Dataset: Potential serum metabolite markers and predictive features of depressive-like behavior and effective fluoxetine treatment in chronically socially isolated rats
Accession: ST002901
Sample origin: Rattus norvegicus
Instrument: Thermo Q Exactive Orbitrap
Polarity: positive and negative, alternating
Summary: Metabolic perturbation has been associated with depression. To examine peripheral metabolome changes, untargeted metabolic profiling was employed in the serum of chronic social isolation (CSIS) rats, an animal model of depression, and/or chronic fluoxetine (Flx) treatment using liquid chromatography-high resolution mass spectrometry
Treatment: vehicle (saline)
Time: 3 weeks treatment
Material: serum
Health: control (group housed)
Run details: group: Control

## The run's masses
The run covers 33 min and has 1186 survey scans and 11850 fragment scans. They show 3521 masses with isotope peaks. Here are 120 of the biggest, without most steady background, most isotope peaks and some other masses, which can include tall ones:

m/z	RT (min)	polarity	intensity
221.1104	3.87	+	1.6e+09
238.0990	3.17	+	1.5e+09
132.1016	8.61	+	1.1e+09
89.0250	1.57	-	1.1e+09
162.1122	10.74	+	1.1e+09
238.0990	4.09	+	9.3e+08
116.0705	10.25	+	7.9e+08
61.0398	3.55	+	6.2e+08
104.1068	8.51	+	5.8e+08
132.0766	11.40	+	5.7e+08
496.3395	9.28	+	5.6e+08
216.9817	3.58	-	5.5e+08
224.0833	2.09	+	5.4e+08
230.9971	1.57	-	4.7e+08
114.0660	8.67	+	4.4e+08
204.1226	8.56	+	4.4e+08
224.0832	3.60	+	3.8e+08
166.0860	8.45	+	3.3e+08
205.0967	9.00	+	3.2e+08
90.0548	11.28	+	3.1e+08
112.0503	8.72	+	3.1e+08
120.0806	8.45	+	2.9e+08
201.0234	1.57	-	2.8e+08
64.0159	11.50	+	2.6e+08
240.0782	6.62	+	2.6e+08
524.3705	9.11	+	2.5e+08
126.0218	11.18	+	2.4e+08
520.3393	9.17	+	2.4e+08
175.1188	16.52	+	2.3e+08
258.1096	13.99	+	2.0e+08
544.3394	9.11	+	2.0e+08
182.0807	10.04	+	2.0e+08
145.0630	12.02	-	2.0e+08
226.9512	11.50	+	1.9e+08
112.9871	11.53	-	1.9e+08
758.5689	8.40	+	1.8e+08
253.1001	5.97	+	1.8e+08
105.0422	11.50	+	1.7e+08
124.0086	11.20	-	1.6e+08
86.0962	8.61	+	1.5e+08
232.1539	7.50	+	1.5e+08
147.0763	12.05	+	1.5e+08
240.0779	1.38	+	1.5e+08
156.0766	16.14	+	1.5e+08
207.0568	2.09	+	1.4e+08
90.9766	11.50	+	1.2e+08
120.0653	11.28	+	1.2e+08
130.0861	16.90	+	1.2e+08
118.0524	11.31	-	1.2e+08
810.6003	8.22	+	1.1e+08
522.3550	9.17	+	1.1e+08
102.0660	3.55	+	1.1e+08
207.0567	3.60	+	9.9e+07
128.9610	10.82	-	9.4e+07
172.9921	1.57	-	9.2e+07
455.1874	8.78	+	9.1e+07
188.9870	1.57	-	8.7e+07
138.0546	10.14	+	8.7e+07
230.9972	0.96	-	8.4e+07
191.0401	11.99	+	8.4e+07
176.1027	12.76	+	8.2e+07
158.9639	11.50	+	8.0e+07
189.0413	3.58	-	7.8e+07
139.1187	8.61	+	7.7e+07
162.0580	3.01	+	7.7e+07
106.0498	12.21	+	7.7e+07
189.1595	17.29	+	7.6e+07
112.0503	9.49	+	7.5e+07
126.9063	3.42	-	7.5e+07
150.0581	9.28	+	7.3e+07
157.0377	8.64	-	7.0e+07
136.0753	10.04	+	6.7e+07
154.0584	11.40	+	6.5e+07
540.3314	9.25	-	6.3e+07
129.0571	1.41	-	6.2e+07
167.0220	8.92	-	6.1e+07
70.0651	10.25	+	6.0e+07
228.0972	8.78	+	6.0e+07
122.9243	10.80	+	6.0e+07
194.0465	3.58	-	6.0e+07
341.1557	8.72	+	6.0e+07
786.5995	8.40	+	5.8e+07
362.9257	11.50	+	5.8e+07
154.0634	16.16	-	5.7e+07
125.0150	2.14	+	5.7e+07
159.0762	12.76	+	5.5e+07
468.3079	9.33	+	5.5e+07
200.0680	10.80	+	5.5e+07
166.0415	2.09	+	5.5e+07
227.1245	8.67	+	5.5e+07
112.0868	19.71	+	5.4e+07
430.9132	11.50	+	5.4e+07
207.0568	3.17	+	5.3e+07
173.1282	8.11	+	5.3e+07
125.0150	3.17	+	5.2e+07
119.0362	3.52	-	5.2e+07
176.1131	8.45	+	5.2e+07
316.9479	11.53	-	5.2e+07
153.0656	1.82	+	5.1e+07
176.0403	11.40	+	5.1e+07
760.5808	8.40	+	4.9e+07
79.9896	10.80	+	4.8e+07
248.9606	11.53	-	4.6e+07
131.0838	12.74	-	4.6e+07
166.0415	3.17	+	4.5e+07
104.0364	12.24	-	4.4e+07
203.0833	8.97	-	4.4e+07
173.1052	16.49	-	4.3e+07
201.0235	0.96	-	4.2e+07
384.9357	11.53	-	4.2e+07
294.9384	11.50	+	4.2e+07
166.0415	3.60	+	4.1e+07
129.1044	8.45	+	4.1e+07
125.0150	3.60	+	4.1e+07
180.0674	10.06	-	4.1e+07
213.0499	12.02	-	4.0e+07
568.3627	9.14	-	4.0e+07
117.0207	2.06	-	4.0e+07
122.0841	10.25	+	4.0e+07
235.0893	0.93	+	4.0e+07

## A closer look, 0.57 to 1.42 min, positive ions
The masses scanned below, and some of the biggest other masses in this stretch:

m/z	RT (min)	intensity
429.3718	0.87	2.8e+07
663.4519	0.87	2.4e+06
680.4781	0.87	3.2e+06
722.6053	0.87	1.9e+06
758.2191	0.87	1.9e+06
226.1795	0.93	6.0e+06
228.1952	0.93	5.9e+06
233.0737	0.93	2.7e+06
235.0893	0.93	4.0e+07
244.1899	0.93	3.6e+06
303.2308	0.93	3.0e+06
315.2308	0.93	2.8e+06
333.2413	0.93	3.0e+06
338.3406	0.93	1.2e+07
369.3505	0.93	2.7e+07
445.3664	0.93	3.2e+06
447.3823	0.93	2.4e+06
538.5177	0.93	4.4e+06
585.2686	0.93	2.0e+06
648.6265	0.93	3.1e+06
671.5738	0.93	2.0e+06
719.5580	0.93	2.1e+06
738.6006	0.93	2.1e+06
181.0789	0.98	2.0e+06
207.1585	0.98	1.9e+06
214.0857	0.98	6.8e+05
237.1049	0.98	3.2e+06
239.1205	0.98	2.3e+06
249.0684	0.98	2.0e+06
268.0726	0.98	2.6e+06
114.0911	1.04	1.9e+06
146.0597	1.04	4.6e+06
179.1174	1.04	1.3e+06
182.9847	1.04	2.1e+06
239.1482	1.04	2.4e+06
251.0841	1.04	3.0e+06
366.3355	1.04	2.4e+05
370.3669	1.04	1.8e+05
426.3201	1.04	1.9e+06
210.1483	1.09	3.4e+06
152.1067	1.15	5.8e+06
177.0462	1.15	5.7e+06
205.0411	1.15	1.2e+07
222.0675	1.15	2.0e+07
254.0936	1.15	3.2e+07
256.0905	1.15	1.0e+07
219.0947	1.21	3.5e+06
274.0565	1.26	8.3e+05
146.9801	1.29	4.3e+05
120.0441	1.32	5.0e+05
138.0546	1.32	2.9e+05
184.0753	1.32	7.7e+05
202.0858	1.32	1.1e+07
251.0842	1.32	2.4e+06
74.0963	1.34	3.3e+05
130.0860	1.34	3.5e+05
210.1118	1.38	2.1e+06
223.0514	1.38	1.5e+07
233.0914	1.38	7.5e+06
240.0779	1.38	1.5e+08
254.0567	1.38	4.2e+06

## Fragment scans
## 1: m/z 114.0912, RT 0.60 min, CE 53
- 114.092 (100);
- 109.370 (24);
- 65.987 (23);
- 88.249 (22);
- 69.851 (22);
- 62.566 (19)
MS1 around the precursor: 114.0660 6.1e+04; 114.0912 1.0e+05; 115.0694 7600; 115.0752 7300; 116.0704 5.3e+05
Ion formula C6H12NO+; adduct and structure open. A better scan would help confirm this.

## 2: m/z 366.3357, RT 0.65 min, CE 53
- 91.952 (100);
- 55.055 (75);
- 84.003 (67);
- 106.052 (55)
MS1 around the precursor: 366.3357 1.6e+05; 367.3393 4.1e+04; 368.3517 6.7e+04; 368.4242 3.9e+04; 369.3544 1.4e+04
Tentative composition C23H44NO2+. A better scan would help confirm this. Some main peaks are unassigned, so the spectrum may be mixed.

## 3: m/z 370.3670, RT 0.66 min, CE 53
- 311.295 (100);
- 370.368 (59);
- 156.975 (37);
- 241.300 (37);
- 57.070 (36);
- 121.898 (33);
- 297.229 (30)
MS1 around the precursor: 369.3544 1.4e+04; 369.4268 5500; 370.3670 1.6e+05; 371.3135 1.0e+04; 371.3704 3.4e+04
Tentative composition C23H48NO2+.

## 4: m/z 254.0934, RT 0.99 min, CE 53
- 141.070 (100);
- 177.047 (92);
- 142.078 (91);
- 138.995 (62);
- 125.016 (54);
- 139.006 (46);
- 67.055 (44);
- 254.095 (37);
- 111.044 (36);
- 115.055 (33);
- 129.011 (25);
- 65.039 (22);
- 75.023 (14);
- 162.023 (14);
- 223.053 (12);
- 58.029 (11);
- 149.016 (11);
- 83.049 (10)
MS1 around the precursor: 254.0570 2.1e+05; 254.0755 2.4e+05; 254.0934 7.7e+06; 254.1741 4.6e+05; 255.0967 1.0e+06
Likely formula C13H16ClNO2 ([M+H]+, ion C13H17ClNO2+).
Peaks: m/z 58.029 C2H4NO+; m/z 65.039 C5H5+; m/z 67.055 C5H7+; m/z 83.049 C5H7O+; m/z 111.044 C6H7O2+; m/z 115.055 C9H7+; m/z 125.016 C7H6Cl+; m/z 129.011 C6H6ClO+; m/z 138.995 C7H4ClO+; m/z 141.070 C11H9+; m/z 142.078 C11H10+•; m/z 149.016 C9H6Cl+; m/z 162.023 C10H7Cl+•; m/z 177.047 C11H10Cl+ (loss of C2H7NO2); m/z 223.053 C12H12ClO2+ (loss of CH5N); m/z 254.095 C13H17ClNO2+ precursor
Chance of each structure for C13H16ClNO2 [M+H]+: Cyclohexanone, 2-(2-chlorophenyl)-6-hydroxy-2-(methylamino), CNC1(c2ccccc2Cl)CCCC(O)C1=O (35%); CNC1(c2ccccc2Cl)CCC(O)CC1=O (12%); none of these (53%)

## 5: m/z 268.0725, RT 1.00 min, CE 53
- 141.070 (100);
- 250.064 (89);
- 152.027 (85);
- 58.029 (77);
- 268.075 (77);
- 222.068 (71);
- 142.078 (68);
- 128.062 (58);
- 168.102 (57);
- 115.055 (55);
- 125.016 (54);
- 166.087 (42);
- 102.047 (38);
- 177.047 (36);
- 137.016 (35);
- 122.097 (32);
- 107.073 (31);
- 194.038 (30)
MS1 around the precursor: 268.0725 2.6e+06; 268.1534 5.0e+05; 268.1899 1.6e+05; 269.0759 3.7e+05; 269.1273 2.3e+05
Tentative composition C13H15ClNO3+. A better scan would help confirm this.
Peaks: m/z 58.029 C2H4NO+; m/z 102.047 C8H6+•; m/z 107.073 C7H9N+•; m/z 115.055 C9H7+; m/z 122.097 C8H12N+; m/z 125.016 C7H6Cl+; m/z 128.062 C10H8+•; m/z 137.016 C8H6Cl+; m/z 141.070 C11H9+; m/z 142.078 C11H10+•; m/z 152.027 C8H7ClN+; m/z 166.087 C9H12NO2+; m/z 168.102 C9H14NO2+ (loss of C4HClO); m/z 177.047 C11H10Cl+ (loss of C2H5NO3); m/z 194.038 C10H9ClNO+ (loss of C3H6O2); m/z 222.068 C12H13ClNO+ (loss of CH2O2); m/z 250.064 C13H13ClNO2+ (loss of H2O); m/z 268.075 C13H15ClNO3+ precursor

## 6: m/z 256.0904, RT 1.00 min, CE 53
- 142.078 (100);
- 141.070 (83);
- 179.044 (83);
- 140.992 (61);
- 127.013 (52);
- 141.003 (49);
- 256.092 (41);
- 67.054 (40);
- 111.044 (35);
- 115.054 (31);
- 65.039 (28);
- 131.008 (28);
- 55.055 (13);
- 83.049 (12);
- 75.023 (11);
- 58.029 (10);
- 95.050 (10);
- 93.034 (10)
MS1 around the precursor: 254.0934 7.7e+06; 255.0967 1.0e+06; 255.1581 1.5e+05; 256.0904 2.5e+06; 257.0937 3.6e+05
Tentative composition C13H17ClNO2+. What was isolated is the M+2 isotope of that ion.

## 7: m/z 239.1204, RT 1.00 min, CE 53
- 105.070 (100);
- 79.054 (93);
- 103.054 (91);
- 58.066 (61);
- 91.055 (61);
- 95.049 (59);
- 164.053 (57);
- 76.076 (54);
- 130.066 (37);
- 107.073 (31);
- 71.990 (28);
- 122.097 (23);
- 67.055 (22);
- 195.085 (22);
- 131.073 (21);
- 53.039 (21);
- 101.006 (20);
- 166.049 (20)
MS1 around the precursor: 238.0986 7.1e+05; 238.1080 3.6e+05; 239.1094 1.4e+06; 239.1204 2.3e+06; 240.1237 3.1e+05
Ranked ion formulas (unconfirmed): C12H19N2OS+, score 0.56. If right, neutral C12H18N2OS, [M+H]+. Assuming C12H19N2OS+: assigned ions: 195.085 C11H15OS+, 164.053 C9H10NS+, 130.066 C9H8N+, 122.097 C8H12N+, 105.070 C8H9+, 103.054 C8H7+, 101.006 C4H5OS+, 95.049 C6H7O+, 91.055 C7H7+, 79.054 C6H7+, 76.076 C3H10NO+, 71.990 C2H2NS+, 67.055 C5H7+, 58.066 C3H8N+, 53.039 C4H5+. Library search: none.

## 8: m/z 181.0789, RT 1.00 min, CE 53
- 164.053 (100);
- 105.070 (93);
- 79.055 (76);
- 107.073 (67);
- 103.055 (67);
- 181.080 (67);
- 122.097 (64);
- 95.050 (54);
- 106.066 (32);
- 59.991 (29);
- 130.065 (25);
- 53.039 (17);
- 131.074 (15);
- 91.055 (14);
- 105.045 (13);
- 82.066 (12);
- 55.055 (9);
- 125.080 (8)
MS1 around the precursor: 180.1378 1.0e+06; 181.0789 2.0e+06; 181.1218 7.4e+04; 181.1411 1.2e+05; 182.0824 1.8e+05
Ion formula C9H13N2S+; adduct and structure open. Likely class: Benzene and substituted derivatives. May be an in-source fragment.
Peaks: m/z 53.039 C4H5+; m/z 55.055 C4H7+; m/z 59.991 CH2NS+; m/z 79.055 C6H7+; m/z 82.066 C5H8N+ (loss of C4H5NS); m/z 91.055 C7H7+ (loss of C2H6N2S); m/z 103.055 C8H7+ (loss of CH6N2S); m/z 105.045 C6H5N2+ (loss of C3H8S); m/z 105.070 C8H9+ (loss of CH4N2S); m/z 106.066 C7H8N+ (loss of C2H5NS); m/z 107.073 C7H9N+•; m/z 122.097 C8H12N+ (loss of CHNS); m/z 130.065 C9H8N+; m/z 131.074 C9H9N+•; m/z 164.053 C9H10NS+ (loss of NH3); m/z 181.080 C9H13N2S+ precursor

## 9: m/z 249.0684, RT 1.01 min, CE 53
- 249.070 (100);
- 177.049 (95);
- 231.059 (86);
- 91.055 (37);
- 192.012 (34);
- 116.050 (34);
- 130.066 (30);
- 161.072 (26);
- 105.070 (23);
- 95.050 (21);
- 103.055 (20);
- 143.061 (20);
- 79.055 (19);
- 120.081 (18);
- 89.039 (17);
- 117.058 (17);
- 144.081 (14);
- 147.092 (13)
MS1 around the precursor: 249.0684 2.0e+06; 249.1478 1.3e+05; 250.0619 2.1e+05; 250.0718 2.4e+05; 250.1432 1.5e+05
Formula only (level 4): C12H12N2O2S, [M+H]+.
Peaks: m/z 79.055 C6H7+; m/z 89.039 C7H5+; m/z 91.055 C7H7+; m/z 95.050 C6H7O+; m/z 103.055 C8H7+; m/z 105.070 C8H9+; m/z 116.050 C8H6N+; m/z 117.058 C8H7N+•; m/z 120.081 C8H10N+; m/z 130.066 C9H8N+; m/z 143.061 C9H7N2+; m/z 144.081 C10H10N+; m/z 147.092 C9H11N2+; m/z 161.072 C9H9N2O+ (loss of C3H4OS); m/z 177.049 C9H9N2S+ (loss of C3H4O2); m/z 192.012 C9H6NO2S+ (loss of C3H7N); m/z 231.059 C12H11N2OS+ (loss of H2O); m/z 249.070 C12H13N2O2S+ precursor

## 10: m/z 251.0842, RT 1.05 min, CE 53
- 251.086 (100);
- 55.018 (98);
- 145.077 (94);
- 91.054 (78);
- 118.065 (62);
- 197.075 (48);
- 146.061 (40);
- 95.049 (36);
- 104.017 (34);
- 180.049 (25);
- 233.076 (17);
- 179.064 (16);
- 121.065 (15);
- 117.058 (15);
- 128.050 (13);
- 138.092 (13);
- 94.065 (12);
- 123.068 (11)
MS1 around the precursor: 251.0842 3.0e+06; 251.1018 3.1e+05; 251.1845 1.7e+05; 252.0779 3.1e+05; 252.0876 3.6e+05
Likely formula C12H14N2O2S ([M+H]+, ion C12H15N2O2S+).
Peaks: m/z 55.018 C3H3O+; m/z 91.054 C7H7+; m/z 94.065 C6H8N+; m/z 95.049 C6H7O+; m/z 104.017 C3H6NOS+; m/z 117.058 C8H7N+•; m/z 118.065 C8H8N+; m/z 121.065 C8H9O+; m/z 123.068 C7H9NO+•; m/z 128.050 C9H6N+; m/z 138.092 C8H12NO+; m/z 145.077 C9H9N2+; m/z 146.061 C9H8NO+; m/z 179.064 C9H11N2S+ (loss of C3H4O2); m/z 180.049 C9H10NOS+ (loss of C3H5NO); m/z 197.075 C9H13N2OS+ (loss of C3H2O); m/z 233.076 C12H13N2OS+ (loss of H2O); m/z 251.086 C12H15N2O2S+ precursor

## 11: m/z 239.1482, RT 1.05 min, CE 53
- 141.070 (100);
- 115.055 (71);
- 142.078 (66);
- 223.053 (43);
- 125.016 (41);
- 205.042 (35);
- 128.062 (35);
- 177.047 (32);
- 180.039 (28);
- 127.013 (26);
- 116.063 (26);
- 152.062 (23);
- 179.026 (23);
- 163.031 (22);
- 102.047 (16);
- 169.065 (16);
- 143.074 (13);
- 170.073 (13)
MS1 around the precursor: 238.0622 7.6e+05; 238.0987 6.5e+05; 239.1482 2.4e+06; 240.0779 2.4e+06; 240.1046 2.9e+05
Ion formula C10H23O6+; adduct and structure open. A better scan would help confirm this. Some main peaks are unassigned, so the spectrum may be mixed.

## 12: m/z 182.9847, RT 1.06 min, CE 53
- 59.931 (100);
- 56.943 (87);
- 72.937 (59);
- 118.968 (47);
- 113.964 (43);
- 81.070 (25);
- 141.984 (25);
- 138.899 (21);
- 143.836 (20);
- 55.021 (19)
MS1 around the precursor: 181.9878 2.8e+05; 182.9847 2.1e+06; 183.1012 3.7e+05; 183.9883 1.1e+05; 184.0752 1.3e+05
Likely inorganic or metal-containing ion.

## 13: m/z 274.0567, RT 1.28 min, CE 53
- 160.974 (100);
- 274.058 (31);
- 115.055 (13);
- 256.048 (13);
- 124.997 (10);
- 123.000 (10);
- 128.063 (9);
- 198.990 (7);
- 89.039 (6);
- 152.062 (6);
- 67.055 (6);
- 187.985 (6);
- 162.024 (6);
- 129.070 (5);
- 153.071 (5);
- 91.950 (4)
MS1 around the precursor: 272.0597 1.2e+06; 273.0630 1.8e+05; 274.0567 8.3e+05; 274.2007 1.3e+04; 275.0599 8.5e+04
Tentative composition C13H16Cl2NO+. What was isolated is the M+2 isotope of that ion.

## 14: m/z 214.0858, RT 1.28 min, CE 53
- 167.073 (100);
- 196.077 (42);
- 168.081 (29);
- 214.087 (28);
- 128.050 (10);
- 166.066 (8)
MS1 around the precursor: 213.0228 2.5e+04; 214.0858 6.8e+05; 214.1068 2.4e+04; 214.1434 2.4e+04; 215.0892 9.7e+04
Likely formula C13H11NO2 ([M+H]+, ion C13H12NO2+).
Peaks: m/z 128.050 C9H6N+ (loss of C4H6O2); m/z 166.066 C12H8N+ (loss of CH4O2); m/z 167.073 C12H9N+•; m/z 168.081 C12H10N+ (loss of CH2O2); m/z 196.077 C13H10NO+ (loss of H2O); m/z 214.087 C13H12NO2+ precursor
Chance of each structure for C13H11NO2 [M+H]+: 1-quinolin-2-ylcyclopropane-1-carboxylic acid, O=C(O)C1(c2ccc3ccccc3n2)CC1 (10%); N-phenylanthranilic acid, O=C(O)c1ccccc1Nc1ccccc1 (8%); none of these (82%)

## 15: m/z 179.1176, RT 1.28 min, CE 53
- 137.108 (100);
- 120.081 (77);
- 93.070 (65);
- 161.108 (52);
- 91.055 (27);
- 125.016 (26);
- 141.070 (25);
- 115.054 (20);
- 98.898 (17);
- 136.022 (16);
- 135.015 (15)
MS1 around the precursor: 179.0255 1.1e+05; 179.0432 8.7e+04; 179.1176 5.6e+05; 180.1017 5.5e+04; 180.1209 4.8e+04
Ion formula C10H15N2O+; adduct and structure open.
Peaks: m/z 91.055 C7H7+ (loss of C3H8N2O); m/z 93.070 C7H9+ (loss of C3H6N2O); m/z 115.054 C9H7+; m/z 120.081 C8H10N+ (loss of C2H5NO); m/z 137.108 C8H13N2+ (loss of C2H2O); m/z 161.108 C10H13N2+ (loss of H2O)

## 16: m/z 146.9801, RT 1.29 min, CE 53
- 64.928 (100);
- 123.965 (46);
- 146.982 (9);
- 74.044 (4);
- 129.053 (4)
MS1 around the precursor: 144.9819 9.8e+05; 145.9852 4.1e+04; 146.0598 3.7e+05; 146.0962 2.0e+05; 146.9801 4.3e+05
Likely inorganic or metal-containing ion. A better scan would help confirm this.

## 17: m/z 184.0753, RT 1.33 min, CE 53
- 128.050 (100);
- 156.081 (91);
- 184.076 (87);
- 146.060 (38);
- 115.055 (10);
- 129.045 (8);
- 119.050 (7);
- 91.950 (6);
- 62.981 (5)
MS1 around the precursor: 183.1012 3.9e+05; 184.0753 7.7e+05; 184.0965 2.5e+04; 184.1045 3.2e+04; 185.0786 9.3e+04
Ion formula C12H10NO+; adduct and structure open.
Peaks: m/z 115.055 C9H7+ (loss of C3H3NO); m/z 119.050 C8H7O+ (loss of C4H3N); m/z 128.050 C9H6N+ (loss of C3H4O); m/z 146.060 C9H8NO+ (loss of C3H2); m/z 156.081 C11H10N+ (loss of CO); m/z 184.076 C12H10NO+ precursor

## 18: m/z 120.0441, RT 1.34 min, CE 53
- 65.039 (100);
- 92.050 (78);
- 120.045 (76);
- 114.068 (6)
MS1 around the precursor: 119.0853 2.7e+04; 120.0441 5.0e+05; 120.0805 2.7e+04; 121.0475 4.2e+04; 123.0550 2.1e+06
Likely formula C7H5NO ([M+H]+, ion C7H6NO+).
Peaks: m/z 65.039 C5H5+ (loss of C2HNO); m/z 92.050 C6H6N+ (loss of CO); m/z 120.045 C7H6NO+ precursor
Chance of each structure for C7H5NO [M+H]+: Benzoxazole, c1ccc2ocnc2c1 (14%); Anthranil, c1ccc2nocc2c1 (5%); 2-Hydroxybenzonitrile, N#Cc1ccccc1O (5%); none of these (76%)

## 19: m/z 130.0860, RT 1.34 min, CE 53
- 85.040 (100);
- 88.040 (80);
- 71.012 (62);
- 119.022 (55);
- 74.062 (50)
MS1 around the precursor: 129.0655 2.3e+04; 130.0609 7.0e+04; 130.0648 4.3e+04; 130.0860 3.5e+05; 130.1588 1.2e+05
Ion formula C6H12NO2+; adduct and structure open.

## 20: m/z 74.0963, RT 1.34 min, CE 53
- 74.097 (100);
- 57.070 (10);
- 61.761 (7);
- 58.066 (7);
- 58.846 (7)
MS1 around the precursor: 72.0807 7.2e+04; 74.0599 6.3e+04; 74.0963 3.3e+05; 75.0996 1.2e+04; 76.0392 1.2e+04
Likely formula C4H11N ([M+H]+, ion C4H12N+). Likely class: Organonitrogen compounds.
Peaks: m/z 57.070 C4H9+ (loss of NH3); m/z 58.066 C3H8N+ (loss of CH4); m/z 74.097 C4H12N+ precursor
Chance of each structure for C4H11N [M+H]+: N-Butylamine, CCCCN (18%); Diethylamine, CCNCC (17%); Sec-Butylamine, CCC(C)N (14%); Isobutylamine, CC(C)CN (3%); N,N-Dimethylethylamine, CCN(C)C (3%); none of these (45%)

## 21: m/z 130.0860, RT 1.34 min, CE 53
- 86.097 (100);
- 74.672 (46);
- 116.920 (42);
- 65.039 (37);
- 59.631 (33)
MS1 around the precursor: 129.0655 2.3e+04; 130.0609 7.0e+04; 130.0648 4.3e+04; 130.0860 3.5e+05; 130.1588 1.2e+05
Ion formula C6H12NO2+; adduct and structure open.
Peaks: m/z 65.039 C5H5+; m/z 86.097 C5H12N+ (loss of CO2)

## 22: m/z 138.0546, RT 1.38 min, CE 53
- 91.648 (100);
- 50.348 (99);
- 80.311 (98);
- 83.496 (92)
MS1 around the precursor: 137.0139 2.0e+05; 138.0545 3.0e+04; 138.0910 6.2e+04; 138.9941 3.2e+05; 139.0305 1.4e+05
Ion formula C7H8NO2+; adduct and structure open. A better scan would help confirm this. Some main peaks are unassigned, so the spectrum may be mixed. The spectrum may be mixed.

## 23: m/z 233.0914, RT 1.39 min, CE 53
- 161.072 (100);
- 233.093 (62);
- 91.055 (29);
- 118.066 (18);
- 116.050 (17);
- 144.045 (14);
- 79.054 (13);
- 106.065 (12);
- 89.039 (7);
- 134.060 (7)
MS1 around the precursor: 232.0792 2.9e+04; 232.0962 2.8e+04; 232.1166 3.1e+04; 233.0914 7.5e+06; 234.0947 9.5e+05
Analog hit: a known compound | O=C(O)CCn1cnc2ccccc2c1=O | [M+H]+ | delta +14.0157 | +CH2. (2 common, 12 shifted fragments) So [M+H]+ of C12H12N2O3. Suggests one more CH2 (methylated form or homolog). Treat the relationship as a lead only.
Peaks: m/z 79.054 C6H7+; m/z 89.039 C7H5+; m/z 91.055 C7H7+; m/z 106.065 C7H8N+; m/z 116.050 C8H6N+; m/z 118.066 C8H8N+; m/z 134.060 C8H8NO+ (loss of C4H5NO2); m/z 144.045 C9H6NO+ (loss of C3H7NO2); m/z 161.072 C9H9N2O+ (loss of C3H4O2); m/z 233.093 C12H13N2O3+ precursor

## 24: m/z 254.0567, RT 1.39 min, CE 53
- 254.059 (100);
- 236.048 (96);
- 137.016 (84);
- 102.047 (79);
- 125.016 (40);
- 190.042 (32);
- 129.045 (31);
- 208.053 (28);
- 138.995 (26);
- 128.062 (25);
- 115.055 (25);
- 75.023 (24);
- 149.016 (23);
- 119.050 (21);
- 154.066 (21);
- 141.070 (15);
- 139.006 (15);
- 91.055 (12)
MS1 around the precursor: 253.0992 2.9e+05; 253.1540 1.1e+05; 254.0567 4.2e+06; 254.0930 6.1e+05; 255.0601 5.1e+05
Tentative composition C12H13ClNO3+.
Peaks: m/z 91.055 C7H7+; m/z 102.047 C8H6+•; m/z 115.055 C9H7+; m/z 119.050 C8H7O+; m/z 125.016 C7H6Cl+; m/z 128.062 C10H8+•; m/z 137.016 C8H6Cl+; m/z 138.995 C7H4ClO+; m/z 141.070 C11H9+; m/z 149.016 C9H6Cl+; m/z 154.066 C11H8N+; m/z 190.042 C11H9ClN+ (loss of CH2O2 + H2O); m/z 208.053 C11H11ClNO+ (loss of CH2O2); m/z 236.048 C12H11ClNO2+ (loss of H2O); m/z 254.059 C12H13ClNO3+ precursor

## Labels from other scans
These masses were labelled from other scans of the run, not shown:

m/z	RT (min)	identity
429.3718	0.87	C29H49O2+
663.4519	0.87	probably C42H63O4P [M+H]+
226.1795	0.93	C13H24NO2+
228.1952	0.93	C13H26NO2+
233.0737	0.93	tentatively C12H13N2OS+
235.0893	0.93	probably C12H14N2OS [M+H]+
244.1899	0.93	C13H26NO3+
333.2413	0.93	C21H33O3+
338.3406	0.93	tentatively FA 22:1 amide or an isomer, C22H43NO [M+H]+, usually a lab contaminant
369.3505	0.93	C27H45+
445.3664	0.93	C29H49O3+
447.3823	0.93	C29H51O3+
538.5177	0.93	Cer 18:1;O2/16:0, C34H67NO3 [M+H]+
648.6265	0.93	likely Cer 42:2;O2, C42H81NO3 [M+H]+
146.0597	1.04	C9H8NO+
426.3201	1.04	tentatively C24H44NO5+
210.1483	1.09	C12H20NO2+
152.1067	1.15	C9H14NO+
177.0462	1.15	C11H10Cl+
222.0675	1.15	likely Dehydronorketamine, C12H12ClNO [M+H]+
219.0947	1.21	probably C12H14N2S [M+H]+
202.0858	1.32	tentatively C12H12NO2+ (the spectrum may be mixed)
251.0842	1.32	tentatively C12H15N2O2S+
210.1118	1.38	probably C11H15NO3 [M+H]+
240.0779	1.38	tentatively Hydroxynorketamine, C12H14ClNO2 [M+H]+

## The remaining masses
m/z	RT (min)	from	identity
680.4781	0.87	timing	probably [M+NH4]+ of the molecule that gives 663.4519 (C42H63O4P)
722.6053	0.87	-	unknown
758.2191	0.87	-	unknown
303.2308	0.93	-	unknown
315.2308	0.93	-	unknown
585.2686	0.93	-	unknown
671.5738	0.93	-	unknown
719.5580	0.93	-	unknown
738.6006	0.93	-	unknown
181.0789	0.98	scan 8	C9H13N2S+
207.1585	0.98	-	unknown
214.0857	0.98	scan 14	probably C13H11NO2 [M+H]+
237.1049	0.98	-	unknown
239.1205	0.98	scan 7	unknown
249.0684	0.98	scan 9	probably C12H12N2O2S [M+H]+
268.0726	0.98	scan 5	tentatively C13H15ClNO3+
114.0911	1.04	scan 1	probably C6H12NO+
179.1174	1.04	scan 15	C10H15N2O+
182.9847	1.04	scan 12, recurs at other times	probably an inorganic or metal-containing ion (perhaps background, or a peak's tail)
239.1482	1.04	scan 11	probably C10H23O6+ (the spectrum may be mixed)
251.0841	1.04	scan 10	probably C12H14N2O2S [M+H]+
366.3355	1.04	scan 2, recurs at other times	tentatively C23H44NO2+ (the spectrum may be mixed) (perhaps background, or a peak's tail)
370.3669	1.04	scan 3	tentatively C23H48NO2+
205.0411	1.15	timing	probably [M+H-NH3]+ of the molecule that gives 222.0675 (likely Dehydronorketamine)
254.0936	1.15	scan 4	probably C13H16ClNO2 [M+H]+
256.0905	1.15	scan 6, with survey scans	probably an isotope peak of 254.0936
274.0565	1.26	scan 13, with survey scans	probably an isotope peak of 272.0595
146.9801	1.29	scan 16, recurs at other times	probably an inorganic or metal-containing ion (perhaps background, or a peak's tail)
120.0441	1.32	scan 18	probably C7H5NO [M+H]+
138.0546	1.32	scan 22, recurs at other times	probably C7H8NO2+ (the spectrum may be mixed) (perhaps background, or a peak's tail)
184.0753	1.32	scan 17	C12H10NO+
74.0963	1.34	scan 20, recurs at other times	probably C4H11N [M+H]+ (perhaps background, or a peak's tail)
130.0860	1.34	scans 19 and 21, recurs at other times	probably C6H12NO2+ (perhaps background, or a peak's tail)
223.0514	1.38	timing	probably [M+H-NH3]+ of the molecule that gives 240.0779 (tentatively Hydroxynorketamine)
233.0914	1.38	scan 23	probably C12H12N2O3 [M+H]+
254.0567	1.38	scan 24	tentatively C12H13ClNO3+

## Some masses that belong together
- At 0.87 min, 2 masses probably come from one molecule, C42H63O4P: 663.4519 [M+H]+ and 680.4781 [M+NH4]+.
- At 1.15 min, 2 masses probably come from one molecule, likely Dehydronorketamine (C12H12ClNO): 222.0675 [M+H]+ and 205.0411 [M+H-NH3]+.
- At 1.38 min, 2 masses probably come from one molecule, tentatively Hydroxynorketamine (C12H14ClNO2): 240.0779 [M+H]+ and 223.0514 [M+H-NH3]+.